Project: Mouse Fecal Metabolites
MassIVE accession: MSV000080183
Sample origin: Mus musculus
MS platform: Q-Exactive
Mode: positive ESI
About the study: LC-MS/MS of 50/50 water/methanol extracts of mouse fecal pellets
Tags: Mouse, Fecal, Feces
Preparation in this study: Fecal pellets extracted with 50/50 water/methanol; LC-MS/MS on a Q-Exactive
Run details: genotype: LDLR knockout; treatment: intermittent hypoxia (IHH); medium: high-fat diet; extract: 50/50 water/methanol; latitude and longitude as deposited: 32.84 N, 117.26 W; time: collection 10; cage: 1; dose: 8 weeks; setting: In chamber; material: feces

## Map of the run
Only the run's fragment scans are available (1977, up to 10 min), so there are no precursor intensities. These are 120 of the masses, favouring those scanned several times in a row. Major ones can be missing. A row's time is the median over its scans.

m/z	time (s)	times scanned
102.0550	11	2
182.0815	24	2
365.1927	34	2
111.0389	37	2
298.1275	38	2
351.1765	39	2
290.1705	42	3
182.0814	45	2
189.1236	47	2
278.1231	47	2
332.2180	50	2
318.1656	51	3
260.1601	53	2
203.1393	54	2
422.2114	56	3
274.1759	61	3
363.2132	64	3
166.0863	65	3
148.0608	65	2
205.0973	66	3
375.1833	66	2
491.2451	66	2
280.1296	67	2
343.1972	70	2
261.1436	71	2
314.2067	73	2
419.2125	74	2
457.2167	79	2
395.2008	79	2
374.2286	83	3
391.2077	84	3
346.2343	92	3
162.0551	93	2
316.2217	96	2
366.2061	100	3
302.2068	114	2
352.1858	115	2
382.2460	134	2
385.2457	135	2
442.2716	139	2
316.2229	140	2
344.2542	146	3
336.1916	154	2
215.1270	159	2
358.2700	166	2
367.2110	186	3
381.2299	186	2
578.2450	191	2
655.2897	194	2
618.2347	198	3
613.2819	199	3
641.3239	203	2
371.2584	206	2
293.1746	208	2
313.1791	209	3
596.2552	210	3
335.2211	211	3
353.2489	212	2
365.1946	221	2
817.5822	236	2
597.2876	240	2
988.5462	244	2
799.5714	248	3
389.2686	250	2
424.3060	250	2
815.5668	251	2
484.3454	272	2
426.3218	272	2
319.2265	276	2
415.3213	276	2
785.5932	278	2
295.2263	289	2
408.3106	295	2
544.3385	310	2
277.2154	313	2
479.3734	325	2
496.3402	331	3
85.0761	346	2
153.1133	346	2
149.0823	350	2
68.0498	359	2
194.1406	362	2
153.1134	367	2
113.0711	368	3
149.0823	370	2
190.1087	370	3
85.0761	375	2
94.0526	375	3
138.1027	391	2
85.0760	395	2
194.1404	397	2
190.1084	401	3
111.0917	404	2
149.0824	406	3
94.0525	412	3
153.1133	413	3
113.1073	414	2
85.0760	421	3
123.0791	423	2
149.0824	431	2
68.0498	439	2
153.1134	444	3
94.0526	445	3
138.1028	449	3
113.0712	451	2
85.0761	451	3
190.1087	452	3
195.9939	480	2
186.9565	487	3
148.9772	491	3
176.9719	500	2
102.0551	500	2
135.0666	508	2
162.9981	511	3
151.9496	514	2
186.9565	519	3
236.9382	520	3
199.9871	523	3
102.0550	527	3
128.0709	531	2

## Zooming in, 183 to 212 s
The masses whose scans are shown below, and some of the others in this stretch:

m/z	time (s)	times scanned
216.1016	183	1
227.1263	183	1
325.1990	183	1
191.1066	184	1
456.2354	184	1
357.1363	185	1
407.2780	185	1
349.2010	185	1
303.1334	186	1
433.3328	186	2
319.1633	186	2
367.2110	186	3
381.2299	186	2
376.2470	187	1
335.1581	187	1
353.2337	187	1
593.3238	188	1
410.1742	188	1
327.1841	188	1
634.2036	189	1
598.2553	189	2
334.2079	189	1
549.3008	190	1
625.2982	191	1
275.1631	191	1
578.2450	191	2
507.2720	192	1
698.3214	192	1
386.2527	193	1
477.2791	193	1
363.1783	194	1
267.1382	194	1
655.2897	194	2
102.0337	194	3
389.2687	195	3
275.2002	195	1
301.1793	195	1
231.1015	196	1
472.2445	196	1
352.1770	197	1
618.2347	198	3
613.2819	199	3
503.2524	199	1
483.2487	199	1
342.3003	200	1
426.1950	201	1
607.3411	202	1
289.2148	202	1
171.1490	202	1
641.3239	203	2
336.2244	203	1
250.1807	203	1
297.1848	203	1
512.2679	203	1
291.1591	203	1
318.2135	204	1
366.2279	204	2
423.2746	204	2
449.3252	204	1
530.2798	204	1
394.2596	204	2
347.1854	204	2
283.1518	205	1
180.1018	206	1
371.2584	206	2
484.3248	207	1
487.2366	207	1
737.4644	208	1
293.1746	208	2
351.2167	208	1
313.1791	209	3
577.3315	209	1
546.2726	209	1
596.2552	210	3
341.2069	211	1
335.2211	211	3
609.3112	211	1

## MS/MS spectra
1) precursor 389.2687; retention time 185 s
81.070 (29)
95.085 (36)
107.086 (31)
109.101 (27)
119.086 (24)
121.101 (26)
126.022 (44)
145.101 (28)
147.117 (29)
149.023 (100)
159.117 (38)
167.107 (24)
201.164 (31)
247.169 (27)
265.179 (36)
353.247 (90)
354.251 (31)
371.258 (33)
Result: C24H37O4+; most likely C24H36O4 as [M+H]+. No structure assigned. Estimated probability 0.79.
Annotated peaks:
- 371.258 C24H35O3+ (H2O lost)
- 353.247 C24H33O2+ (2 H2O lost)
- 265.179 C16H25O3+ (C8H12O lost)
- 247.169 C16H23O2+ (C8H14O2 lost)
- 201.164 C15H21+ (C9H16O4 lost)
- 167.107 C10H15O2+
- 159.117 C12H15+
- 149.023 C8H5O3+
- 147.117 C11H15+
- 145.101 C11H13+
- 121.101 C9H13+
- 119.086 C9H11+
- 109.101 C8H13+
- 107.086 C8H11+
- 95.085 C7H11+
- 81.070 C6H9+
Chance of each structure for C24H36O4 [M+H]+:
- 3,12-Diketocholanic acid, CC(CCC(=O)O)C1CCC2C3CCC4CC(=O)CCC4(C)C3CC(=O)C12C (0.06)
- CC(=O)OC1CCC2(C)C(CC=C3C2CCC2(C)C3CCC2C(C)C(=O)O)C1 (0.06)
- other (0.88)

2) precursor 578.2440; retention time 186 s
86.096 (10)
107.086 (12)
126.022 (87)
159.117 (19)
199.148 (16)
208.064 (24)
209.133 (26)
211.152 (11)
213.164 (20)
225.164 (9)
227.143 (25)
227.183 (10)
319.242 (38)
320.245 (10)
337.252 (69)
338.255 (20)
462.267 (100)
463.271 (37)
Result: Tentatively 3-Sulfocholyltaurine, CC(CCC(=O)NCCS(=O)(=O)O)C1CCC2C3C(O)CC4CC(OS(=O)(=O)O)CCC4(C)C3CC(O)C12C or a related isomer (C26H45NO10S2, [M+H-H2O]+). Estimated probability 0.52. Class: Steroids and steroid derivatives.
Annotated peaks:
- 462.267 C22H40NO9+ (C4H4S2 lost)
- 337.252 C24H33O+
- 319.242 C24H31+
- 227.183 C14H27S+
- 227.143 C16H19O+
- 225.164 C17H21+
- 213.164 C16H21+
- 211.152 C13H23S+
- 209.133 C16H17+
- 208.064 C7H14NO4S+
- 199.148 C15H19+
- 159.117 C12H15+
- 126.022 C2H8NO3S+
- 107.086 C8H11+
- 86.096 C5H12N+
Chance of each structure:
- 3-Sulfocholyltaurine, CC(CCC(=O)NCCS(=O)(=O)O)C1CCC2C3C(O)CC4CC(OS(=O)(=O)O)CCC4(C)C3CC(O)C12C as [M+H-H2O]+ (0.20)
- CC(CCC(=O)NCCS(=O)(=O)O)C1CCC2C3C(OS(=O)(=O)O)CC4CC(O)CCC4(C)C3CC(O)C12C as [M+H-H2O]+ (0.07)
- CC(CCC(=O)NCCS(=O)(=O)O)C1CCC2C3C(O)C=C4CC(OS(=O)(=O)O)CCC4(C)C3CCC12C as [M+H]+ (0.06)
- other (0.67)

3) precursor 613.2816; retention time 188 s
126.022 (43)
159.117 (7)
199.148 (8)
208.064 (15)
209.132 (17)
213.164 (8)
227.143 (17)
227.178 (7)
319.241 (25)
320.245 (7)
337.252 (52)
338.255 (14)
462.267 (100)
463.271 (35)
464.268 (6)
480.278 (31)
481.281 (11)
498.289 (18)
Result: Tentatively 3-Sulfocholyltaurine, CC(CCC(=O)NCCS(=O)(=O)O)C1CCC2C3C(O)CC4CC(OS(=O)(=O)O)CCC4(C)C3CC(O)C12C or a related isomer (C26H45NO10S2, [M+NH4]+). Estimated probability 0.52. Class: Steroids and steroid derivatives.
Annotated peaks:
- 480.278 C22H42NO10+ (C4H7NS2 lost)
- 464.268 C22H42NO7S+ (C4H7NO3S lost)
- 462.267 C22H40NO9+ (C4H9NOS2 lost)
- 227.178 C17H23+
- 227.143 C16H19O+
- 213.164 C16H21+
- 208.064 C7H14NO4S+
- 199.148 C15H19+
- 159.117 C12H15+
- 126.022 C2H8NO3S+
Chance of each structure for C26H45NO10S2 [M+NH4]+:
- 3-Sulfocholyltaurine, CC(CCC(=O)NCCS(=O)(=O)O)C1CCC2C3C(O)CC4CC(OS(=O)(=O)O)CCC4(C)C3CC(O)C12C (0.28)
- CC(CCC(=O)NCCS(=O)(=O)O)C1CCC2C3C(OS(=O)(=O)O)CC4CC(O)CCC4(C)C3CC(O)C12C (0.14)
- CC(CCC(=O)NCCS(=O)(=O)O)C1CCC2C3C(O)CC4CC(O)CCC4(C)C3CC(OS(=O)(=O)O)C12C (in silico) (0.03)
- other (0.55)

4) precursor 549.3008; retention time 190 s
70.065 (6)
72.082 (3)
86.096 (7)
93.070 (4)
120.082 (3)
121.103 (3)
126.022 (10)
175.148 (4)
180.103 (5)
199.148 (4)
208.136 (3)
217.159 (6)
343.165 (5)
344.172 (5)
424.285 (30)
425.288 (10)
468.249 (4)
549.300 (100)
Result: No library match. Formula: undetermined. By mass alone: 93.070 C7H9+, 86.096 C5H12N+, 72.082 C4H10N+, 70.065 C4H8N+.

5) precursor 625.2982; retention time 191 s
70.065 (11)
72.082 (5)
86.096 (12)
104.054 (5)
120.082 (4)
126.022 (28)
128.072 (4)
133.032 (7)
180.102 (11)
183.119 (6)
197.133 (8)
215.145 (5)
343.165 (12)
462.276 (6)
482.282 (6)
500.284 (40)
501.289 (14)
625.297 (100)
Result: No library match. Formula: undetermined. By mass alone: 86.096 C5H12N+, 72.082 C4H10N+, 70.065 C4H8N+.

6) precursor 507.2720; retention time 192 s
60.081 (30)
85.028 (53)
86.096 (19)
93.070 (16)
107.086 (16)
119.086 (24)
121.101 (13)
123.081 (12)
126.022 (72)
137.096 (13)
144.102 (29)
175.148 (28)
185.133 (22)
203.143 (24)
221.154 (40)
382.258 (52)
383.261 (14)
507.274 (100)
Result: C23H43N2O8S+; most likely C23H42N2O8S as [M+H]+. No structure assigned. Estimated probability 0.77.
Annotated peaks:
- 507.274 precursor
- 382.258 C21H36NO5+ (C2H7NO3S lost)
- 221.154 C14H21O2+
- 203.143 C14H19O+
- 185.133 C14H17+
- 175.148 C13H19+
- 144.102 C7H14NO2+
- 137.096 C9H13O+
- 126.022 C2H8NO3S+
- 123.081 C8H11O+
- 121.101 C9H13+
- 119.086 C9H11+
- 107.086 C8H11+
- 93.070 C7H9+
- 86.096 C5H12N+
- 85.028 C4H5O2+
- 60.081 C3H10N+
Chance of each structure for C23H42N2O8S [M+H]+:
- C[N+](C)(C)CC(CC(=O)[O-])OC(=O)CCCCCCCC=CCCCC(=O)NCCS(=O)(=O)O (in silico) (0.11)
- other (0.89)

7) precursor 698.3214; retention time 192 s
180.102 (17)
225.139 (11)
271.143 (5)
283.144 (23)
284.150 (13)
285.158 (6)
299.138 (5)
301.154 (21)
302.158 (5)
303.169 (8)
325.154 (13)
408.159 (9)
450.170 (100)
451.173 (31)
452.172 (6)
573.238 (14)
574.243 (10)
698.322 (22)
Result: C35H48N5O8S+; most likely C35H47N5O8S as [M+H]+. No structure assigned. Estimated probability 0.85. Class: Tetrapyrroles and derivatives.
Annotated peaks:
- 698.322 precursor
- 574.243 C33H36NO8+
- 573.238 C28H37N4O7S+ (C7H11NO lost)
- 450.170 C21H28N3O6S+
- 408.159 C19H26N3O5S+
- 285.158 C9H25N4O4S+
- 180.102 C10H14NO2+

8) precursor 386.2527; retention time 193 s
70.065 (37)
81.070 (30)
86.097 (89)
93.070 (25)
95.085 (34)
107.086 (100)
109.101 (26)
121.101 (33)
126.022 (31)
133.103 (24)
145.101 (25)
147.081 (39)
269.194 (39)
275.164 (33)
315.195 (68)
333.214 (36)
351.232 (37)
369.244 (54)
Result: Ion formula probably C20H36NO6+. Estimated probability 0.76.
Annotated peaks:
- 315.195 C20H27O3+
- 275.164 C17H23O3+
- 147.081 C10H11O+
- 145.101 C11H13+
- 121.101 C9H13+
- 109.101 C8H13+
- 107.086 C8H11+
- 95.085 C7H11+
- 93.070 C7H9+
- 81.070 C6H9+

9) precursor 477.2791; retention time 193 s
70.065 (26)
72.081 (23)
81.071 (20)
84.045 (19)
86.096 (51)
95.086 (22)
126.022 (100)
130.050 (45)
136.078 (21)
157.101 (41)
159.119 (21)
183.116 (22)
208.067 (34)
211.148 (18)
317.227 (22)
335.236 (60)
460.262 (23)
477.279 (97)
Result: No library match. Ranked ion formulas (unconfirmed): C26H41N2O4S+, score 0.10. By mass alone: 157.101 C12H13+, 130.050 C5H8NO3+, 95.086 C7H11+, 86.096 C5H12N+, 84.045 C4H6NO+, 81.071 C6H9+, 72.081 C4H10N+, 70.065 C4H8N+.

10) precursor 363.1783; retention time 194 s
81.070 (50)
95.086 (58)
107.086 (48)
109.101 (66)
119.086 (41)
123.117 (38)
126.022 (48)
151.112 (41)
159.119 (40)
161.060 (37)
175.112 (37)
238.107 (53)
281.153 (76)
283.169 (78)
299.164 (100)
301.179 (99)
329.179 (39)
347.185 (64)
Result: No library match. Formula: undetermined. Losses from the precursor: CH2O2 + H2O to 299.164. By mass alone: 151.112 C10H15O+, 123.117 C9H15+, 119.086 C9H11+, 109.101 C8H13+, 107.086 C8H11+, 95.086 C7H11+, 81.070 C6H9+.

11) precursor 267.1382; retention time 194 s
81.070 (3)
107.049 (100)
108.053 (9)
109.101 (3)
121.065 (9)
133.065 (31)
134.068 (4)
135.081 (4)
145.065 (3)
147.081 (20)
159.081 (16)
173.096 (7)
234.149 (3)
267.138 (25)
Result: C18H19O2+; most likely C18H18O2 as [M+H]+. No structure assigned. Estimated probability 0.77.
Annotated peaks:
- 267.138 precursor
- 173.096 C12H13O+ (C6H6O lost)
- 159.081 C11H11O+ (C7H8O lost)
- 147.081 C10H11O+ (C8H8O lost)
- 135.081 C9H11O+ (C9H8O lost)
- 133.065 C9H9O+ (C9H10O lost)
- 121.065 C8H9O+ (C10H10O lost)
- 107.049 C7H7O+ (C11H12O lost)
Chance of each structure for C18H18O2 [M+H]+:
- 4b,5,6,10b,11,12-hexahydrochrysene-2,8-diol, Oc1ccc2c(c1)CCC1c3ccc(O)cc3CCC21 (0.08)
- Oc1ccc2c(c1)CCC1(C2)Cc2ccc(O)cc2C1 (0.05)
- Oc1ccc2c(c1)CC1(CC2)Cc2ccc(O)cc2C1 (0.04)
- other (0.83)

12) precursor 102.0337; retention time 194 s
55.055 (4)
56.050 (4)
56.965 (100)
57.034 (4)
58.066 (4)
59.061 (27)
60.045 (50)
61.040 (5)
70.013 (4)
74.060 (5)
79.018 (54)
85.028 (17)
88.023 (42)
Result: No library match. Formula: undetermined.

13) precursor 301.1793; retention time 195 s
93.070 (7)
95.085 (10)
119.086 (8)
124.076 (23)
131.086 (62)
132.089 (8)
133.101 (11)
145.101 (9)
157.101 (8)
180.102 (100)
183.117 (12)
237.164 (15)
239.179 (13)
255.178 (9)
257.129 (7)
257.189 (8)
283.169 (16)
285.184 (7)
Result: The ion is C19H25O3+. Estimated probability 0.97.
Annotated peaks:
- 283.169 C19H23O2+ (H2O lost)
- 257.189 C18H25O+ (CO2 lost)
- 239.179 C18H23+ (CH2O3 lost)
- 237.164 C18H21+ (CH2O2 + H2O lost)
- 183.117 C14H15+ (C5H10O3 lost)
- 157.101 C12H13+ (C7H12O3 lost)
- 145.101 C11H13+ (C8H12O3 lost)
- 133.101 C10H13+ (C9H12O3 lost)
- 131.086 C10H11+ (C9H14O3 lost)
- 119.086 C9H11+ (C10H14O3 lost)
- 95.085 C7H11+
- 93.070 C7H9+

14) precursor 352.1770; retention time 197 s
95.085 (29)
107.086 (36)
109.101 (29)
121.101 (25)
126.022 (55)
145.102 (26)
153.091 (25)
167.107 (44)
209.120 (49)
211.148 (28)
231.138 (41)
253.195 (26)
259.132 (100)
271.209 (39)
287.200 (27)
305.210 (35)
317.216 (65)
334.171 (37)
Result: The ion is C15H30NO6S+. A better scan would help confirm this.

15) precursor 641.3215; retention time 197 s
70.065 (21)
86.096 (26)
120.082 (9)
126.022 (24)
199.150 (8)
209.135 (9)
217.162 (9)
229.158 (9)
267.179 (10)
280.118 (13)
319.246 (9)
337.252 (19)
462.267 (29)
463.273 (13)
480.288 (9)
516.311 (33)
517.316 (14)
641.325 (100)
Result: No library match. Formula: undetermined. By mass alone: 86.096 C5H12N+, 70.065 C4H8N+.

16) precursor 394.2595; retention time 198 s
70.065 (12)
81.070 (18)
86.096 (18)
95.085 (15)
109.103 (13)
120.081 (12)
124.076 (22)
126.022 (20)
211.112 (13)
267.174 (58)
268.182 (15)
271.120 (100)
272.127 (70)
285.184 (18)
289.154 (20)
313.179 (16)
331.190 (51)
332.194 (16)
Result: Ion formula probably C22H36NO5+.

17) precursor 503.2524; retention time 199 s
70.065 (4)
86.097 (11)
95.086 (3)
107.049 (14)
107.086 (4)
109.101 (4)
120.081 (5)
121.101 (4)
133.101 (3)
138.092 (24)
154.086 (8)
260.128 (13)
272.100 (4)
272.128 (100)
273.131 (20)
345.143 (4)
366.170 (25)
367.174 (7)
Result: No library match. Formula: undetermined. By mass alone: 138.092 C8H12NO+, 86.097 C5H12N+.

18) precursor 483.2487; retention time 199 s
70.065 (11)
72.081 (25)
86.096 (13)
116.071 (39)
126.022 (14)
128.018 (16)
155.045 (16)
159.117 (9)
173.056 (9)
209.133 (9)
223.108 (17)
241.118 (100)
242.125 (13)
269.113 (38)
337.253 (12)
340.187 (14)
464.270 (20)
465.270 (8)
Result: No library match. Ranked ion formulas (unconfirmed): C27H35N2O6+, score 0.38. By mass alone: 159.117 C12H15+, 155.045 C6H7N2O3+, 116.071 C5H10NO2+, 86.096 C5H12N+, 72.081 C4H10N+, 70.065 C4H8N+.

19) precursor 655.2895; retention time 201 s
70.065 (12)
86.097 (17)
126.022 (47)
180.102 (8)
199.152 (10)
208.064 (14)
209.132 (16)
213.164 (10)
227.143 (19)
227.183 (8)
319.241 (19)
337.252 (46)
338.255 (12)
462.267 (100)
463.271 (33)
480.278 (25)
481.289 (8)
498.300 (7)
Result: C28H51N2O11S2+; most likely C28H47NO11S2 as [M+NH4]+. No structure assigned. Estimated probability 0.75. Class: Steroids and steroid derivatives.
Annotated peaks:
- 462.267 C26H40NO4S+
- 227.183 C14H27S+
- 227.143 C16H19O+
- 213.164 C16H21+
- 208.064 C7H14NO4S+
- 199.152 C12H23S+
- 180.102 C10H14NO2+
- 126.022 C2H8NO3S+
- 86.097 C5H12N+
- 70.065 C4H8N+

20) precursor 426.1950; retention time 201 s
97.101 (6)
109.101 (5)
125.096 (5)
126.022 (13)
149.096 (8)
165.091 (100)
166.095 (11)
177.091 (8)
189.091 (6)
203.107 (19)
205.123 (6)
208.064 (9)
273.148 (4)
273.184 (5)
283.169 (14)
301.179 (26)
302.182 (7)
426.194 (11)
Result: C21H32NO6S+; most likely C21H31NO6S as [M+H]+. No structure assigned. Estimated probability 0.83.
Annotated peaks:
- 426.194 precursor
- 301.179 C19H25O3+ (C2H7NO3S lost)
- 283.169 C19H23O2+
- 273.184 C18H25O2+ (C3H7NO4S lost)
- 273.148 C17H21O3+ (C4H11NO3S lost)
- 208.064 C7H14NO4S+
- 205.123 C13H17O2+
- 203.107 C13H15O2+
- 189.091 C12H13O2+
- 177.091 C11H13O2+
- 165.091 C10H13O2+
- 149.096 C10H13O+
- 126.022 C2H8NO3S+
- 125.096 C8H13O+
- 109.101 C8H13+
- 97.101 C7H13+

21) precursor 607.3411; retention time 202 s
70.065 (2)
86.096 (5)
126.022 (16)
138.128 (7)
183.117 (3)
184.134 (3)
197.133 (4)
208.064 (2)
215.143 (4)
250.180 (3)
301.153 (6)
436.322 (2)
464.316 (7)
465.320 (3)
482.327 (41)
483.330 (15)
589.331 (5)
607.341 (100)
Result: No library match. Ranked ion formulas (unconfirmed): C32H51N2O7S+, score 0.30. Losses from the precursor: H2O to 589.331. By mass alone: 138.128 C9H16N+, 86.096 C5H12N+, 70.065 C4H8N+.

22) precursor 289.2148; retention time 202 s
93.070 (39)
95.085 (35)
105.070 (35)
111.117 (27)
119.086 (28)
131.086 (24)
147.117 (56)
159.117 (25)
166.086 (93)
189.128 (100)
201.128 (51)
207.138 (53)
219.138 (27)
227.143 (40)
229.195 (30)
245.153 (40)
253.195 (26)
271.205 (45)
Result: Ion formula probably C19H29O2+. A better scan would help confirm this. Estimated probability 0.70.
Annotated peaks:
- 271.205 C19H27O+ (H2O lost)
- 253.195 C19H25+ (2 H2O lost)
- 245.153 C16H21O2+ (C3H8 lost)
- 229.195 C17H25+ (C2H4O2 lost)
- 227.143 C16H19O+
- 219.138 C14H19O2+ (C5H10 lost)
- 207.138 C13H19O2+ (C6H10 lost)
- 201.128 C14H17O+ (C5H12O lost)
- 189.128 C13H17O+ (C6H12O lost)
- 159.117 C12H15+ (C7H14O2 lost)
- 147.117 C11H15+ (C8H14O2 lost)
- 131.086 C10H11+ (C9H18O2 lost)
- 119.086 C9H11+ (C10H18O2 lost)
- 111.117 C8H15+ (C11H14O2 lost)
- 105.070 C8H9+ (C11H20O2 lost)
- 95.085 C7H11+ (C12H18O2 lost)
- 93.070 C7H9+ (C12H20O2 lost)

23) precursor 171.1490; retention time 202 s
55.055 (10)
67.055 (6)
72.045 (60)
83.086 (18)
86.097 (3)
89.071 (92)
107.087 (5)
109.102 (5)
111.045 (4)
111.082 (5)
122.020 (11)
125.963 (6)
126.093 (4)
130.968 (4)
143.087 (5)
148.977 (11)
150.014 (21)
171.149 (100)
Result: Tentatively 3-Cyclohexyl-1,1-dimethylurea, CN(C)C(=O)NC1CCCCC1 (C9H18N2O, [M+H]+). Estimated probability 0.62.
Annotated peaks:
- 171.149 precursor
- 89.071 C3H9N2O+ (C6H10 lost)
- 83.086 C6H11+ (C3H8N2O lost)
- 72.045 C3H6NO+ (C6H13N lost)
- 67.055 C5H7+ (C4H12N2O lost)
- 55.055 C4H7+ (C5H12N2O lost)
Chance of each structure for C9H18N2O [M+H]+:
- 3-Cyclohexyl-1,1-dimethylurea, CN(C)C(=O)NC1CCCCC1 (0.62)
- other (0.38)

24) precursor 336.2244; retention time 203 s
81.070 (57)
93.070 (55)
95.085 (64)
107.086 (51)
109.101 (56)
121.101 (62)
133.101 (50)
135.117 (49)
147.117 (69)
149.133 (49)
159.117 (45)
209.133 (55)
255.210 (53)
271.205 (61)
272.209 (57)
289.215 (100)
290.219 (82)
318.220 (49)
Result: C20H31O4+; most likely C20H30O4 as [M+H]+. No structure assigned. The selected precursor is its M+1 isotope peak. Estimated probability 0.73.

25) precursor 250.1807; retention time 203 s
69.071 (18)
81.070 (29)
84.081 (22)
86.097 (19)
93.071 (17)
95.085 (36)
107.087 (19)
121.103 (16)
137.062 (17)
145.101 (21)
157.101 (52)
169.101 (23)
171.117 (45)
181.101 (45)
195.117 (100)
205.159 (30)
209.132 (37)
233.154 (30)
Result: Ion formula probably C15H24NO2+. Estimated probability 0.82.
Annotated peaks:
- 233.154 C15H21O2+ (NH3 lost)
- 205.159 C14H21O+ (CH3NO lost)
- 171.117 C13H15+
- 169.101 C13H13+
- 157.101 C12H13+
- 145.101 C11H13+ (C4H11NO2 lost)
- 95.085 C7H11+ (C8H13NO2 lost)
- 93.071 C7H9+ (C8H15NO2 lost)
- 81.070 C6H9+ (C9H15NO2 lost)
- 69.071 C5H9+ (C10H15NO2 lost)

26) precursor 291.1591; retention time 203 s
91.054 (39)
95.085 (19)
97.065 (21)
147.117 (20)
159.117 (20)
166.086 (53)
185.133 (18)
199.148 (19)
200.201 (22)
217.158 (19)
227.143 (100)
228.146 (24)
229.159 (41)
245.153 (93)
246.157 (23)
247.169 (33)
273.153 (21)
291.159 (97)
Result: C17H23O4+; most likely C17H22O4 as [M+H]+. No structure assigned. Estimated probability 0.72.
Annotated peaks:
- 291.159 precursor
- 247.169 C16H23O2+ (CO2 lost)
- 245.153 C16H21O2+ (CH2O2 lost)
- 229.159 C16H21O+ (CH2O3 lost)
- 227.143 C16H19O+ (CH2O2 + H2O lost)
- 217.158 C15H21O+ (C2H2O3 lost)
- 199.148 C15H19+ (C2H4O4 lost)
- 185.133 C14H17+ (C3H6O4 lost)
- 159.117 C12H15+ (C5H8O4 lost)
- 147.117 C11H15+ (C6H8O4 lost)
- 97.065 C6H9O+ (C11H14O3 lost)
- 95.085 C7H11+ (C10H12O4 lost)
- 91.054 C7H7+

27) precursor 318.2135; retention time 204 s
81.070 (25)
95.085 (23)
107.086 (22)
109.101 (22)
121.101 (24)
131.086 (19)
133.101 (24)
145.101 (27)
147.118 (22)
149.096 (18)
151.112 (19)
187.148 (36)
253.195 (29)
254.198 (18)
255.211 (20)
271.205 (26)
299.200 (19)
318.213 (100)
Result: Ion formula probably C20H29O3+. The selected precursor is its M+1 isotope peak. Estimated probability 0.89.

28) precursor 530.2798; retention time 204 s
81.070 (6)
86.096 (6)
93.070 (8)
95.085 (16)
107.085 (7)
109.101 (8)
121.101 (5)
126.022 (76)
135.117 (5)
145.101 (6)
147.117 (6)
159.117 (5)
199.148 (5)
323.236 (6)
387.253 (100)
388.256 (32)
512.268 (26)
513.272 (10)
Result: Ion formula probably C26H44NO8S+. Estimated probability 0.88.
Annotated peaks:
- 512.268 C26H42NO7S+ (H2O lost)
- 387.253 C24H35O4+
- 323.236 C23H31O+
- 199.148 C15H19+
- 159.117 C12H15+
- 147.117 C11H15+
- 145.101 C11H13+
- 135.117 C10H15+
- 126.022 C2H8NO3S+
- 121.101 C9H13+
- 109.101 C8H13+
- 107.085 C8H11+
- 95.085 C7H11+
- 93.070 C7H9+
- 86.096 C5H12N+
- 81.070 C6H9+

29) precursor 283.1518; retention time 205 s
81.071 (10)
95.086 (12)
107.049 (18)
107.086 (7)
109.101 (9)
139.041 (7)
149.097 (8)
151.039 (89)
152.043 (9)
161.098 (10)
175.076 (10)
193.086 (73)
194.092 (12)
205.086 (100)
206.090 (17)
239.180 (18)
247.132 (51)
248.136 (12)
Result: C15H23O5+; most likely C15H22O5 as [M+H]+. No structure assigned. Estimated probability 0.84.
Annotated peaks:
- 247.132 C15H19O3+ (2 H2O lost)
- 205.086 C12H13O3+
- 193.086 C11H13O3+ (C4H10O2 lost)
- 151.039 C8H7O3+ (C7H16O2 lost)
- 149.097 C10H13O+ (C5H10O4 lost)
- 109.101 C8H13+ (C7H10O5 lost)
- 107.086 C8H11+ (C7H12O5 lost)
- 107.049 C7H7O+ (C8H16O4 lost)
- 95.086 C7H11+ (C8H12O5 lost)
- 81.071 C6H9+

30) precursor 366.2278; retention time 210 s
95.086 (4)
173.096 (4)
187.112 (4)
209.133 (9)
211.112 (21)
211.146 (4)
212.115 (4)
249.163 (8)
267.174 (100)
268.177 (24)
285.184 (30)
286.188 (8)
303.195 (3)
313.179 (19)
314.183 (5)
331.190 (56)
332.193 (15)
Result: C20H32NO5+; most likely C20H28O5 as [M+NH4]+. No structure assigned. Estimated probability 0.95. Class: Prenol lipids.
Annotated peaks:
- 331.190 C20H27O4+ (H2O + NH3 lost)
- 313.179 C20H25O3+ (2 H2O + NH3 lost)
- 285.184 C19H25O2+
- 267.174 C19H23O+
- 249.163 C19H21+

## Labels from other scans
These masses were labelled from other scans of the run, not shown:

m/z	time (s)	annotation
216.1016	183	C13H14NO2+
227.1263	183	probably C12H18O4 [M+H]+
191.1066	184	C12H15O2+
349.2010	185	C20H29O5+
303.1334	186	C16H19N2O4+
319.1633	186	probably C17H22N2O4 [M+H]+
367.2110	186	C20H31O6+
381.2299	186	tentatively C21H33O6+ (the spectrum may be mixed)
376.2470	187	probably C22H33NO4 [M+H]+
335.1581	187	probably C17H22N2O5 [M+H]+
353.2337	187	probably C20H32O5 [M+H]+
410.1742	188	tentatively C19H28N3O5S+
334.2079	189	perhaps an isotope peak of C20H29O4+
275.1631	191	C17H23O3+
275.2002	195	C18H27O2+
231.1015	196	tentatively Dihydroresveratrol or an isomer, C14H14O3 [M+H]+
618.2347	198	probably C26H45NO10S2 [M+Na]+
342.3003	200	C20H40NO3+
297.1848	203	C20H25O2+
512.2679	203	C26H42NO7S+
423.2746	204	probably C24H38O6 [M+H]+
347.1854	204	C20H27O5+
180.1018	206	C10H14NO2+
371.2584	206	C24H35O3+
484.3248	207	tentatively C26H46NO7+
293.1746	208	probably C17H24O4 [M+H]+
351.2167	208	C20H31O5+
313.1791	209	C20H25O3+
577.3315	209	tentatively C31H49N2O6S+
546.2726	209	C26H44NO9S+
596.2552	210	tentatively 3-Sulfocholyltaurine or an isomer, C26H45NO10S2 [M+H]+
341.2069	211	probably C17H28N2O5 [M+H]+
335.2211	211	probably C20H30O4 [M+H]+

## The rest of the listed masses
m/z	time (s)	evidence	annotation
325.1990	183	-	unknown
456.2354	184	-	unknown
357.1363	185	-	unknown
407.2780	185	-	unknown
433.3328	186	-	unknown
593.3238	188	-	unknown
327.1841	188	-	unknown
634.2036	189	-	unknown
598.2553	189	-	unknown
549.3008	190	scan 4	unknown
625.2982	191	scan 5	unknown
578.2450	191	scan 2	tentatively 3-Sulfocholyltaurine or an isomer, C26H45NO10S2 [M+H-H2O]+
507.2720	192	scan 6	probably C23H42N2O8S [M+H]+
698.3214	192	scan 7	probably C35H47N5O8S [M+H]+
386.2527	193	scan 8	tentatively C20H36NO6+
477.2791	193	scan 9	unknown
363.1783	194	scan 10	unknown
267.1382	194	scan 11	probably C18H18O2 [M+H]+
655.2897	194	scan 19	probably C28H47NO11S2 [M+NH4]+
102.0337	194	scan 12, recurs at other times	unknown (perhaps background, or a peak's tail)
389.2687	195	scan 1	probably C24H36O4 [M+H]+
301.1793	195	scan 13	C19H25O3+
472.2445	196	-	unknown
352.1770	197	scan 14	probably C15H30NO6S+
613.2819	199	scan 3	tentatively 3-Sulfocholyltaurine or an isomer, C26H45NO10S2 [M+NH4]+
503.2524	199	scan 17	unknown
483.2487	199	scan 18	unknown
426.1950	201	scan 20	probably C21H31NO6S [M+H]+
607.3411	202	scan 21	unknown
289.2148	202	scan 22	tentatively C19H29O2+
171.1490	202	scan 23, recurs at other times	tentatively 3-Cyclohexyl-1,1-dimethylurea, C9H18N2O [M+H]+ (perhaps background, or a peak's tail)
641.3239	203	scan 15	unknown
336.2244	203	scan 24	perhaps an isotope peak of C20H31O4+
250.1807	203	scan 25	tentatively C15H24NO2+
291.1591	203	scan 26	probably C17H22O4 [M+H]+
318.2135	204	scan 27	perhaps an isotope peak of C20H29O3+
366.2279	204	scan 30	probably C20H28O5 [M+NH4]+
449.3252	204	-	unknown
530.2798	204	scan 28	tentatively C26H44NO8S+
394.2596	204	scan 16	tentatively C22H36NO5+
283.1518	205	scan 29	probably C15H22O5 [M+H]+
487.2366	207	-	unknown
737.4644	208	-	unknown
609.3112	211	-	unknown